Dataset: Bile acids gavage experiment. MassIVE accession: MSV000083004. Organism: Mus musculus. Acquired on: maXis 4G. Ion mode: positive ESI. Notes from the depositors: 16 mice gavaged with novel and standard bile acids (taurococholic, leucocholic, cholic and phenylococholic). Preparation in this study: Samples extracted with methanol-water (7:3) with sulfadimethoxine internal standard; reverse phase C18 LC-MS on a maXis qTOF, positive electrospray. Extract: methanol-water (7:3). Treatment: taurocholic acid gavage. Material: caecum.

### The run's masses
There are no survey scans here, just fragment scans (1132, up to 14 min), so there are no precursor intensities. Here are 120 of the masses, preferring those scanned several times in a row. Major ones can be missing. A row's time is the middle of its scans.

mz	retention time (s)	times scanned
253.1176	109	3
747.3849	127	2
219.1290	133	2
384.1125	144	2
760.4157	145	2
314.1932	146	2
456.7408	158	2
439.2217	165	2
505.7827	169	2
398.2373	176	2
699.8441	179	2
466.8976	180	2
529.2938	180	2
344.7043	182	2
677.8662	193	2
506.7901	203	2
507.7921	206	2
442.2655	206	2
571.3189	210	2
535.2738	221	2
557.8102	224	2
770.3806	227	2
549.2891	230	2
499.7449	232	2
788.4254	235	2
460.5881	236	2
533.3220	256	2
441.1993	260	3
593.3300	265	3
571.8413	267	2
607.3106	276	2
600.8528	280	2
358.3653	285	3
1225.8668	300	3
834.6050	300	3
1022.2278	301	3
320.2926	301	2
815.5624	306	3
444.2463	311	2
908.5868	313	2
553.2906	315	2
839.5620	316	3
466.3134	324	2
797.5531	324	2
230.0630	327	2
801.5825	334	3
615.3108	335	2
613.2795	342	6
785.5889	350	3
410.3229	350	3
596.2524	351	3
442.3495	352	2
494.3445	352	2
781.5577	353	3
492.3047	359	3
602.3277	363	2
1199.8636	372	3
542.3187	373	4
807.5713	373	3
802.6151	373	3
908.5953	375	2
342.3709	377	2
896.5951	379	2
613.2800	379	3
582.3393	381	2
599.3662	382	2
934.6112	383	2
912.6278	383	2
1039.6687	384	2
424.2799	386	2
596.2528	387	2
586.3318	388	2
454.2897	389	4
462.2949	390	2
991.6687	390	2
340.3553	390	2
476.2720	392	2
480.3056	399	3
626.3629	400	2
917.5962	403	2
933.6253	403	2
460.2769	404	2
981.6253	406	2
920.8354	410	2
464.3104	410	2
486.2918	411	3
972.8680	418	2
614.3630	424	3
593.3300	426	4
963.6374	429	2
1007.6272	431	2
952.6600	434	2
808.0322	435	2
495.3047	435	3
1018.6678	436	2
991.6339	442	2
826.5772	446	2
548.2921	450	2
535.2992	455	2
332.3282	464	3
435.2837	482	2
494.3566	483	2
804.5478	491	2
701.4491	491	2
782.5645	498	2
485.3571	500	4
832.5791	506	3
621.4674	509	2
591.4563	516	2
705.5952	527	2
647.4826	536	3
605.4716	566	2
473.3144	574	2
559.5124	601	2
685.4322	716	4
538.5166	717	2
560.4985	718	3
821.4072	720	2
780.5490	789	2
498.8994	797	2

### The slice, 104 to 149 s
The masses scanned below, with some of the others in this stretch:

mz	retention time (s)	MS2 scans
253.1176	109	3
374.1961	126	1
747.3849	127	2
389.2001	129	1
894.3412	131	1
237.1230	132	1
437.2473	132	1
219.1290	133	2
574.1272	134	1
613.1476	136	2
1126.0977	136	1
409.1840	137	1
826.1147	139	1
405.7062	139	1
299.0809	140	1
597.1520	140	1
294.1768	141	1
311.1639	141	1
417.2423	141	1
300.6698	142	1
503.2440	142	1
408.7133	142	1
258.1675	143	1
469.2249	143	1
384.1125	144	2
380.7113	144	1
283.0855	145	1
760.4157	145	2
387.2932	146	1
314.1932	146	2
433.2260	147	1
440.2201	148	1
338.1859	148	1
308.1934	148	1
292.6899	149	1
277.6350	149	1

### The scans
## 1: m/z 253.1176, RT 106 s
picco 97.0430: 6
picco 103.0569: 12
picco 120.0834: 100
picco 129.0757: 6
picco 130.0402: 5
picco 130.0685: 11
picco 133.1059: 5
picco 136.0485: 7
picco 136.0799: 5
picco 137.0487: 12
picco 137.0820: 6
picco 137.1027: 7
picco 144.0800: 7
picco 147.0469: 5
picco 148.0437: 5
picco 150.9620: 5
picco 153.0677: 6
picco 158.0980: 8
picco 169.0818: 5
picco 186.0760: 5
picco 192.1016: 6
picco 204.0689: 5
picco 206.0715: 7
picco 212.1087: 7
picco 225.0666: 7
Ion formula C12H17N2O4+; adduct and structure open. A better scan would help confirm this. Some main peaks are unassigned, so the spectrum may be mixed.

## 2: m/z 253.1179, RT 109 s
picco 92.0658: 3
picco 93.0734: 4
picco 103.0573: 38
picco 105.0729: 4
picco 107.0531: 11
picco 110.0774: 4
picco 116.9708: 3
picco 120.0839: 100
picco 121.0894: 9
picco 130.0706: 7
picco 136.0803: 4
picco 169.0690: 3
Ion formula C12H17N2O4+; adduct and structure open. Some main peaks are unassigned, so the spectrum may be mixed.

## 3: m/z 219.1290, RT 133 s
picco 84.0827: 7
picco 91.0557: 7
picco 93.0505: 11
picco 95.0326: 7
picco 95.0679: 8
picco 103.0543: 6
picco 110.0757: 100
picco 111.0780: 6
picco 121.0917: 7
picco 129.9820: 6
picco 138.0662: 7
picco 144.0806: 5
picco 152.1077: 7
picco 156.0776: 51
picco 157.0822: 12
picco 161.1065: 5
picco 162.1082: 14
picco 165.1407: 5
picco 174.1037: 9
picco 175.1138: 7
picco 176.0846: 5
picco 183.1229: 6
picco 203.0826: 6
Formula: undetermined. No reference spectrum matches.

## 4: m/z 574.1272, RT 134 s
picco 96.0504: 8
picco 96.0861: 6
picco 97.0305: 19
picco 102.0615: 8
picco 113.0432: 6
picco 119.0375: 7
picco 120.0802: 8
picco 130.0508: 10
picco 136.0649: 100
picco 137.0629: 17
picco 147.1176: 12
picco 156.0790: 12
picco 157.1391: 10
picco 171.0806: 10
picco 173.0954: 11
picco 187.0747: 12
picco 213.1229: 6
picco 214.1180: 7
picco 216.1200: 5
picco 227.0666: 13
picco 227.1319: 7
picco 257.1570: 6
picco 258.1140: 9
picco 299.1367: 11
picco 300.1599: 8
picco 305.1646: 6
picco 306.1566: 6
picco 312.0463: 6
Ion formula probably C19H25N7O12P+.
Chance of each structure for C19H24N7O12P [M+H]+: Nc1ncnc2c1ncn2C1OC(CO)C(OP(=O)(O)OCC2OC(n3ccc(=O)[nH]c3=O)C(O)C2O)C1O (16%); Uridylyladenosine, Nc1ncnc2c1ncn2C1OC(COP(=O)(O)OC2C(CO)OC(n3ccc(=O)[nH]c3=O)C2O)C(O)C1O (9%); Nc1ncnc2c1ncn2C1OC(COP(=O)(O)OC2C(O)C(CO)OC2n2ccc(O)nc2=O)C(O)C1O (6%); Nc1ncnc2c1ncn2C1OC(CC2(n3ccc(=O)[nH]c3=O)OC(COP(=O)(O)O)C(O)C2O)C(O)C1O (5%); Nc1ncnc2c1ncn2C1OC(CC(OP(=O)(O)O)C2OC(n3ccc(=O)[nH]c3=O)C(O)C2O)C(O)C1O (4%); none of these (60%)

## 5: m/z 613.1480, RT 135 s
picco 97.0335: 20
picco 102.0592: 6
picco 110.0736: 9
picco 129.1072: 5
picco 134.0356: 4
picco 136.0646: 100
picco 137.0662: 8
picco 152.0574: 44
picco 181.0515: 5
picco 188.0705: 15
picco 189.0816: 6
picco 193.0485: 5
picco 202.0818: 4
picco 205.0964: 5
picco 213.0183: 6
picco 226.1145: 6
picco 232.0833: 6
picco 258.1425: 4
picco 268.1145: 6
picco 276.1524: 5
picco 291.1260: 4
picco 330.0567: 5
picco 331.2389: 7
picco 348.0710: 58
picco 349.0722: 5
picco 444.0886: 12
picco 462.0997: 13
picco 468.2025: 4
Ion C20H26N10O11P+, likely [M+H]+ of C20H25N10O11P; structure open.
Chance of each structure for C20H25N10O11P [M+H]+: Nc1nc2c(ncn2C2OC(COP(=O)(O)OC3C(CO)OC(n4cnc5c(N)ncnc54)C3O)C(O)C2O)c(=O)[nH]1 (21%); Nc1nc2c(ncn2C2OC(CO)C(OP(=O)(O)OCC3OC(n4cnc5c(N)ncnc54)C(O)C3O)C2O)c(=O)[nH]1 (18%); Nc1nc2c(ncn2C2OC(CO)C(O)C2OP(=O)(O)OCC2OC(n3cnc4c(N)ncnc43)C(O)C2O)c(=O)[nH]1 (15%); none of these (46%)

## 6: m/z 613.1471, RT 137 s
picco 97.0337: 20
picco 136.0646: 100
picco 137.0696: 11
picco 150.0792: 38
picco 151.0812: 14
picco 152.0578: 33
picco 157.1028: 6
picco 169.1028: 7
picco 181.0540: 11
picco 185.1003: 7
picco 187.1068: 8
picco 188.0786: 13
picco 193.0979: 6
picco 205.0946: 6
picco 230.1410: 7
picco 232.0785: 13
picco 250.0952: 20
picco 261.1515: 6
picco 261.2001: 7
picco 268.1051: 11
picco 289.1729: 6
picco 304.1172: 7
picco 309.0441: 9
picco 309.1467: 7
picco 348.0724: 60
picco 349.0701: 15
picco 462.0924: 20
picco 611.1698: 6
Ion C20H26N10O11P+, likely [M+H]+ of C20H25N10O11P; structure open. Class: Purine nucleotides.
Chance of each structure for C20H25N10O11P [M+H]+: Nc1nc2c(ncn2C2OC(COP(=O)(O)OC3C(CO)OC(n4cnc5c(N)ncnc54)C3O)C(O)C2O)c(=O)[nH]1 (20%); Nc1nc2c(ncn2C2OC(CO)C(OP(=O)(O)OCC3OC(n4cnc5c(N)ncnc54)C(O)C3O)C2O)c(=O)[nH]1 (17%); Nc1nc2c(ncn2C2OC(CO)C(O)C2OP(=O)(O)OCC2OC(n3cnc4c(N)ncnc43)C(O)C2O)c(=O)[nH]1 (14%); COC1OC(n2cnc3c(=O)[nH]c(N)nc32)C(OP(=O)(O)OCC2OC(n3cnc4c(N)ncnc43)C(O)C2O)C1O (4%); COC1OC(n2cnc3c(N)ncnc32)C(O)C1OP(=O)(O)OCC1OC(n2cnc3c(=O)[nH]c(N)nc32)C(O)C1O (4%); none of these (41%)

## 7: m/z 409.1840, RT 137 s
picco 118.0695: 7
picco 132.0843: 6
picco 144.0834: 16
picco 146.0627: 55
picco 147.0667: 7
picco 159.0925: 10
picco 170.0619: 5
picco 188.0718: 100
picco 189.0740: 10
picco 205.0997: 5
Ion C22H25N4O4+, likely [M+H]+ of C22H24N4O4; structure open. A better scan would help confirm this.

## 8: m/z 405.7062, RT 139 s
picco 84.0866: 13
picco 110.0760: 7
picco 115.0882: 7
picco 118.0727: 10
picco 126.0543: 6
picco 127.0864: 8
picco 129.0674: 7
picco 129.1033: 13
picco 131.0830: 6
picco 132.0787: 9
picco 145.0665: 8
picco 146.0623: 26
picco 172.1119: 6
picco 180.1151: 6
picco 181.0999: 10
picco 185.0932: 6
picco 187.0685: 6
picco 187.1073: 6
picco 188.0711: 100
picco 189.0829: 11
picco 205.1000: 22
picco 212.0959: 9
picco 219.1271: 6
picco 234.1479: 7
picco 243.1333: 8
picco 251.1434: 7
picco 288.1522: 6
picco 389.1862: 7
By mass alone: 172.1119 C12H14N+, 129.1033 C6H13N2O+. Formula: undetermined. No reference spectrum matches.

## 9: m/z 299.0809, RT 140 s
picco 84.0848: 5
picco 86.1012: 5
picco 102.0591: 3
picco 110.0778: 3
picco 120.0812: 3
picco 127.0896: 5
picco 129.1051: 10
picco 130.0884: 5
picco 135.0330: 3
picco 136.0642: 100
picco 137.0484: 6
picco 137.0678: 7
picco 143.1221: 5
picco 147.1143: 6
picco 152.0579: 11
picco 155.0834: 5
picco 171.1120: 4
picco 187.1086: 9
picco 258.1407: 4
Ion formula probably C11H15N4O4S+. This spectrum alone may not be enough to confirm it.
Chance of each structure for C11H14N4O4S [M+H]+: 5'-Methylthioinosine, CSCC1OC(n2cnc3c(=O)[nH]cnc32)C(O)C1O (37%); CSC1OC(Cn2cnc3c(=O)[nH]cnc32)C(O)C1O (3%); none of these (60%)

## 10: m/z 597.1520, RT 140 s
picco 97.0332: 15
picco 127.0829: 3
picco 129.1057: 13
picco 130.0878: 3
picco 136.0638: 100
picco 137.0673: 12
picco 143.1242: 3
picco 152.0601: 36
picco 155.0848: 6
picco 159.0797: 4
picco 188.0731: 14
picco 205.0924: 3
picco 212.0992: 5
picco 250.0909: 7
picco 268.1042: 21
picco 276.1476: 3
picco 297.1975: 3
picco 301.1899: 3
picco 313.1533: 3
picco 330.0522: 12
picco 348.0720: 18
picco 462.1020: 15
Ion C20H26N10O10P+, likely [M+H]+ of C20H25N10O10P; structure open.
Chance of each structure for C20H25N10O10P [M+H]+: Nc1ncnc2c1ncn2C1OC(COP(=O)(O)OC2C(CO)OC(n3cnc4c(N)ncnc43)C2O)C(O)C1O (23%); Nc1ncnc2c1ncn2C1OC(COP(=O)(O)OC2C(O)C(CO)OC2n2cnc3c(N)ncnc32)C(O)C1O (11%); none of these (66%)

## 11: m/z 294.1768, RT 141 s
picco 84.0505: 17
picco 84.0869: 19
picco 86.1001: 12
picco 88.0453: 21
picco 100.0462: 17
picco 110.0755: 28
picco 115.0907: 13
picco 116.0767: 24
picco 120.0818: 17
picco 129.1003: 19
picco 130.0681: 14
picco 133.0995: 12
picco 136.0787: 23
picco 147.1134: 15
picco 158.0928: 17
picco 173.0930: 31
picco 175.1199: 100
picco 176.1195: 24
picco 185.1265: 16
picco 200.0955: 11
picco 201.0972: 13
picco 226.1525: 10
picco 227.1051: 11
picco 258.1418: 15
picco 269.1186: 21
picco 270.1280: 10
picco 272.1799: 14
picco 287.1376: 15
Formula: undetermined. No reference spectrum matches.

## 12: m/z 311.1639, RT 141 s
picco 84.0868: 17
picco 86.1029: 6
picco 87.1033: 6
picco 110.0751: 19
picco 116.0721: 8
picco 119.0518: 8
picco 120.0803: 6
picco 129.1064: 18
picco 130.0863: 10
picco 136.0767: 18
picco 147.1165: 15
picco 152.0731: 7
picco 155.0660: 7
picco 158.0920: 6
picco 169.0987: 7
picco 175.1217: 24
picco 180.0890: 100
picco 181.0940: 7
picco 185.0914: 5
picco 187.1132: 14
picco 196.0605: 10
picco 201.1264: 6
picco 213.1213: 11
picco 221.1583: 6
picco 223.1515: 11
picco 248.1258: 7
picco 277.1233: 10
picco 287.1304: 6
By mass alone: 147.1165 C11H15+, 136.0767 C8H10NO+, 120.0803 C8H10N+. Commonly read as 136.0767 (tyrosine immonium), though other structures fit. Formula: undetermined. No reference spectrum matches.

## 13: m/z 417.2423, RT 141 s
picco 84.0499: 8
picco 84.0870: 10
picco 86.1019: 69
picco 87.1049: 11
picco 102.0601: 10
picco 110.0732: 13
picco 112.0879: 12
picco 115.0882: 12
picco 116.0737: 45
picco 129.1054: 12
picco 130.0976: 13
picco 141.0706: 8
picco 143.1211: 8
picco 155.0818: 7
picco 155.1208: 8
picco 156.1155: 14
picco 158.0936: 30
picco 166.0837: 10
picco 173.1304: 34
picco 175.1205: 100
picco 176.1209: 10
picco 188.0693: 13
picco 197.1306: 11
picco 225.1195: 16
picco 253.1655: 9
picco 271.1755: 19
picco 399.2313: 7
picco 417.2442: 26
Ion C17H33N6O6+, likely [M+H]+ of C17H32N6O6; structure open.

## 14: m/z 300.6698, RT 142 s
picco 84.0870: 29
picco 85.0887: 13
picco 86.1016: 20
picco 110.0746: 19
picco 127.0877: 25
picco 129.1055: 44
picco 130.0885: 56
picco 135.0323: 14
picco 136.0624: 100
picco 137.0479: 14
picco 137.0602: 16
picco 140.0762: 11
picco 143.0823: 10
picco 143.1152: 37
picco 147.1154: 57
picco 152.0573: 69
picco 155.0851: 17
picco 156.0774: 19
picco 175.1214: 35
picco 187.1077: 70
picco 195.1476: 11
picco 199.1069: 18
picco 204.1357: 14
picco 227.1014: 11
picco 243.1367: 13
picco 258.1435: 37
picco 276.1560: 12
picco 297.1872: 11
Formula: undetermined. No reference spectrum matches.

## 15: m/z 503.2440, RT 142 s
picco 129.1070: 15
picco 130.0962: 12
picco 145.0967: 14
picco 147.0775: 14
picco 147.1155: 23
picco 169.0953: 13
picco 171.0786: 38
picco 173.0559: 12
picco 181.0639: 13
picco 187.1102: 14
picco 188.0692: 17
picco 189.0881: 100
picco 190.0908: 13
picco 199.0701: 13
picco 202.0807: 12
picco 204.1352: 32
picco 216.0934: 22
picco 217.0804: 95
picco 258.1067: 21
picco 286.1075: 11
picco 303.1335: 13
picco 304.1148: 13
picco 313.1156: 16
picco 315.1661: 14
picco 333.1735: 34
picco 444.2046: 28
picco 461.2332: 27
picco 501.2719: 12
By mass alone: 173.0559 C6H9N2O4+, 145.0967 C6H13N2O2+. Formula: undetermined. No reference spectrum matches.

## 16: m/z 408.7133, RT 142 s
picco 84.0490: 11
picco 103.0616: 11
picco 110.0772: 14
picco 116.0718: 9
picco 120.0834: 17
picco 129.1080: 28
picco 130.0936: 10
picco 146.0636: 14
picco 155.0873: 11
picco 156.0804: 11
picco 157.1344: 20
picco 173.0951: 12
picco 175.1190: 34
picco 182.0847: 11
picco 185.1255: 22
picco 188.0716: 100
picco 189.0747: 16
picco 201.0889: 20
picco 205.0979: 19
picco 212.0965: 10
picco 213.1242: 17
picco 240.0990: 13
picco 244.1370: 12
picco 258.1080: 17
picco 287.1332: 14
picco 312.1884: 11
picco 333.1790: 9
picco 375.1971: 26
By mass alone: 157.1344 C8H17N2O+, 156.0804 C11H10N+. Formula: undetermined. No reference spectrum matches.

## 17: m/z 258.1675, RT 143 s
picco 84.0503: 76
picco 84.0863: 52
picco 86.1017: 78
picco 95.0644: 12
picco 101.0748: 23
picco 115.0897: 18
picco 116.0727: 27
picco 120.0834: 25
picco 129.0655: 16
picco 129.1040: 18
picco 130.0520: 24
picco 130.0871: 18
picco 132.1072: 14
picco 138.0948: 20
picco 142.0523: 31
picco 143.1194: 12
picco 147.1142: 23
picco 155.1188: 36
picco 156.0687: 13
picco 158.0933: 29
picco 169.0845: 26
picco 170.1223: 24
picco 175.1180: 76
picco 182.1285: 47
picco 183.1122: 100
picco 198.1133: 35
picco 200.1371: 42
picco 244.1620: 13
Formula: undetermined. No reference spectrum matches.

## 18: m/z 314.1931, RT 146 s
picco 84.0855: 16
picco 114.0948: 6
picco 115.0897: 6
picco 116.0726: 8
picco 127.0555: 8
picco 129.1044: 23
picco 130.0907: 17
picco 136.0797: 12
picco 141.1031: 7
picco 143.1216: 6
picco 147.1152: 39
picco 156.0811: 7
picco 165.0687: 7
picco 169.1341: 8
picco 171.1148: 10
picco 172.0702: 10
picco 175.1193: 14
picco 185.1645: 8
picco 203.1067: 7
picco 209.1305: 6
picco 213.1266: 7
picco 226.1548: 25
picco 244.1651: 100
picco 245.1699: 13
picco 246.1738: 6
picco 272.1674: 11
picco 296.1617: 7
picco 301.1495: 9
By mass alone: 156.0811 C11H10N+. Formula: undetermined. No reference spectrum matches.

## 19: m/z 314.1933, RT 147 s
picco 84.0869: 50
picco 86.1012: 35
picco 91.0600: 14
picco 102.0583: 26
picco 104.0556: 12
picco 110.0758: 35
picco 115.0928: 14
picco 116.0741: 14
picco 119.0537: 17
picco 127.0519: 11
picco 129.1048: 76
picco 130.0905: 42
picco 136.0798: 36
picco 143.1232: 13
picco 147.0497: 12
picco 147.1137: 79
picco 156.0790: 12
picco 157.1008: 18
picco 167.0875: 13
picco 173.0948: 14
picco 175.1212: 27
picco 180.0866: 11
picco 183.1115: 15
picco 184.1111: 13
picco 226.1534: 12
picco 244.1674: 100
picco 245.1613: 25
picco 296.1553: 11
By mass alone: 157.1008 C12H13+. Formula: undetermined. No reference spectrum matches.

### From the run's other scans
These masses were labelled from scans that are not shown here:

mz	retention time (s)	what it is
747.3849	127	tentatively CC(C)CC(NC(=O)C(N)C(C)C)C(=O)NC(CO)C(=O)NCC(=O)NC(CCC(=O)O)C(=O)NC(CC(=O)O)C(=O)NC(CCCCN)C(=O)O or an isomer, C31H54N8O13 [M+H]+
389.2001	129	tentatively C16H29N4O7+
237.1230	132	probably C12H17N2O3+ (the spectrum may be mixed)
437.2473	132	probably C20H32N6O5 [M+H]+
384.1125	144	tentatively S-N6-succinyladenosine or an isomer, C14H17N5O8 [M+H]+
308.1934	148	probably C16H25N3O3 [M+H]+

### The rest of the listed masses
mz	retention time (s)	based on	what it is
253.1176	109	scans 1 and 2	probably C12H17N2O4+ (the spectrum may be mixed)
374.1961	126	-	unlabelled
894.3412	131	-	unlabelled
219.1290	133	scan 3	unlabelled
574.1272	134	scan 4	tentatively C19H25N7O12P+
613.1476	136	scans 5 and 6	probably C20H25N10O11P [M+H]+
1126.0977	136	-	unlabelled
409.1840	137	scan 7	probably C22H24N4O4 [M+H]+
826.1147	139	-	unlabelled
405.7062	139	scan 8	unlabelled
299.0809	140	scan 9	tentatively C11H15N4O4S+
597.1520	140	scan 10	probably C20H25N10O10P [M+H]+
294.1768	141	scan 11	unlabelled
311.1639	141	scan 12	unlabelled
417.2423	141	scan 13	probably C17H32N6O6 [M+H]+
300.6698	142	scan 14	unlabelled
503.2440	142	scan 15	unlabelled
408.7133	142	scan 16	unlabelled
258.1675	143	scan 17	unlabelled
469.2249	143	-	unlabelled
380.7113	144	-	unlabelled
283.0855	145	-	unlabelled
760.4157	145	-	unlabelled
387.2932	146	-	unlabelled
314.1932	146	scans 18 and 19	unlabelled
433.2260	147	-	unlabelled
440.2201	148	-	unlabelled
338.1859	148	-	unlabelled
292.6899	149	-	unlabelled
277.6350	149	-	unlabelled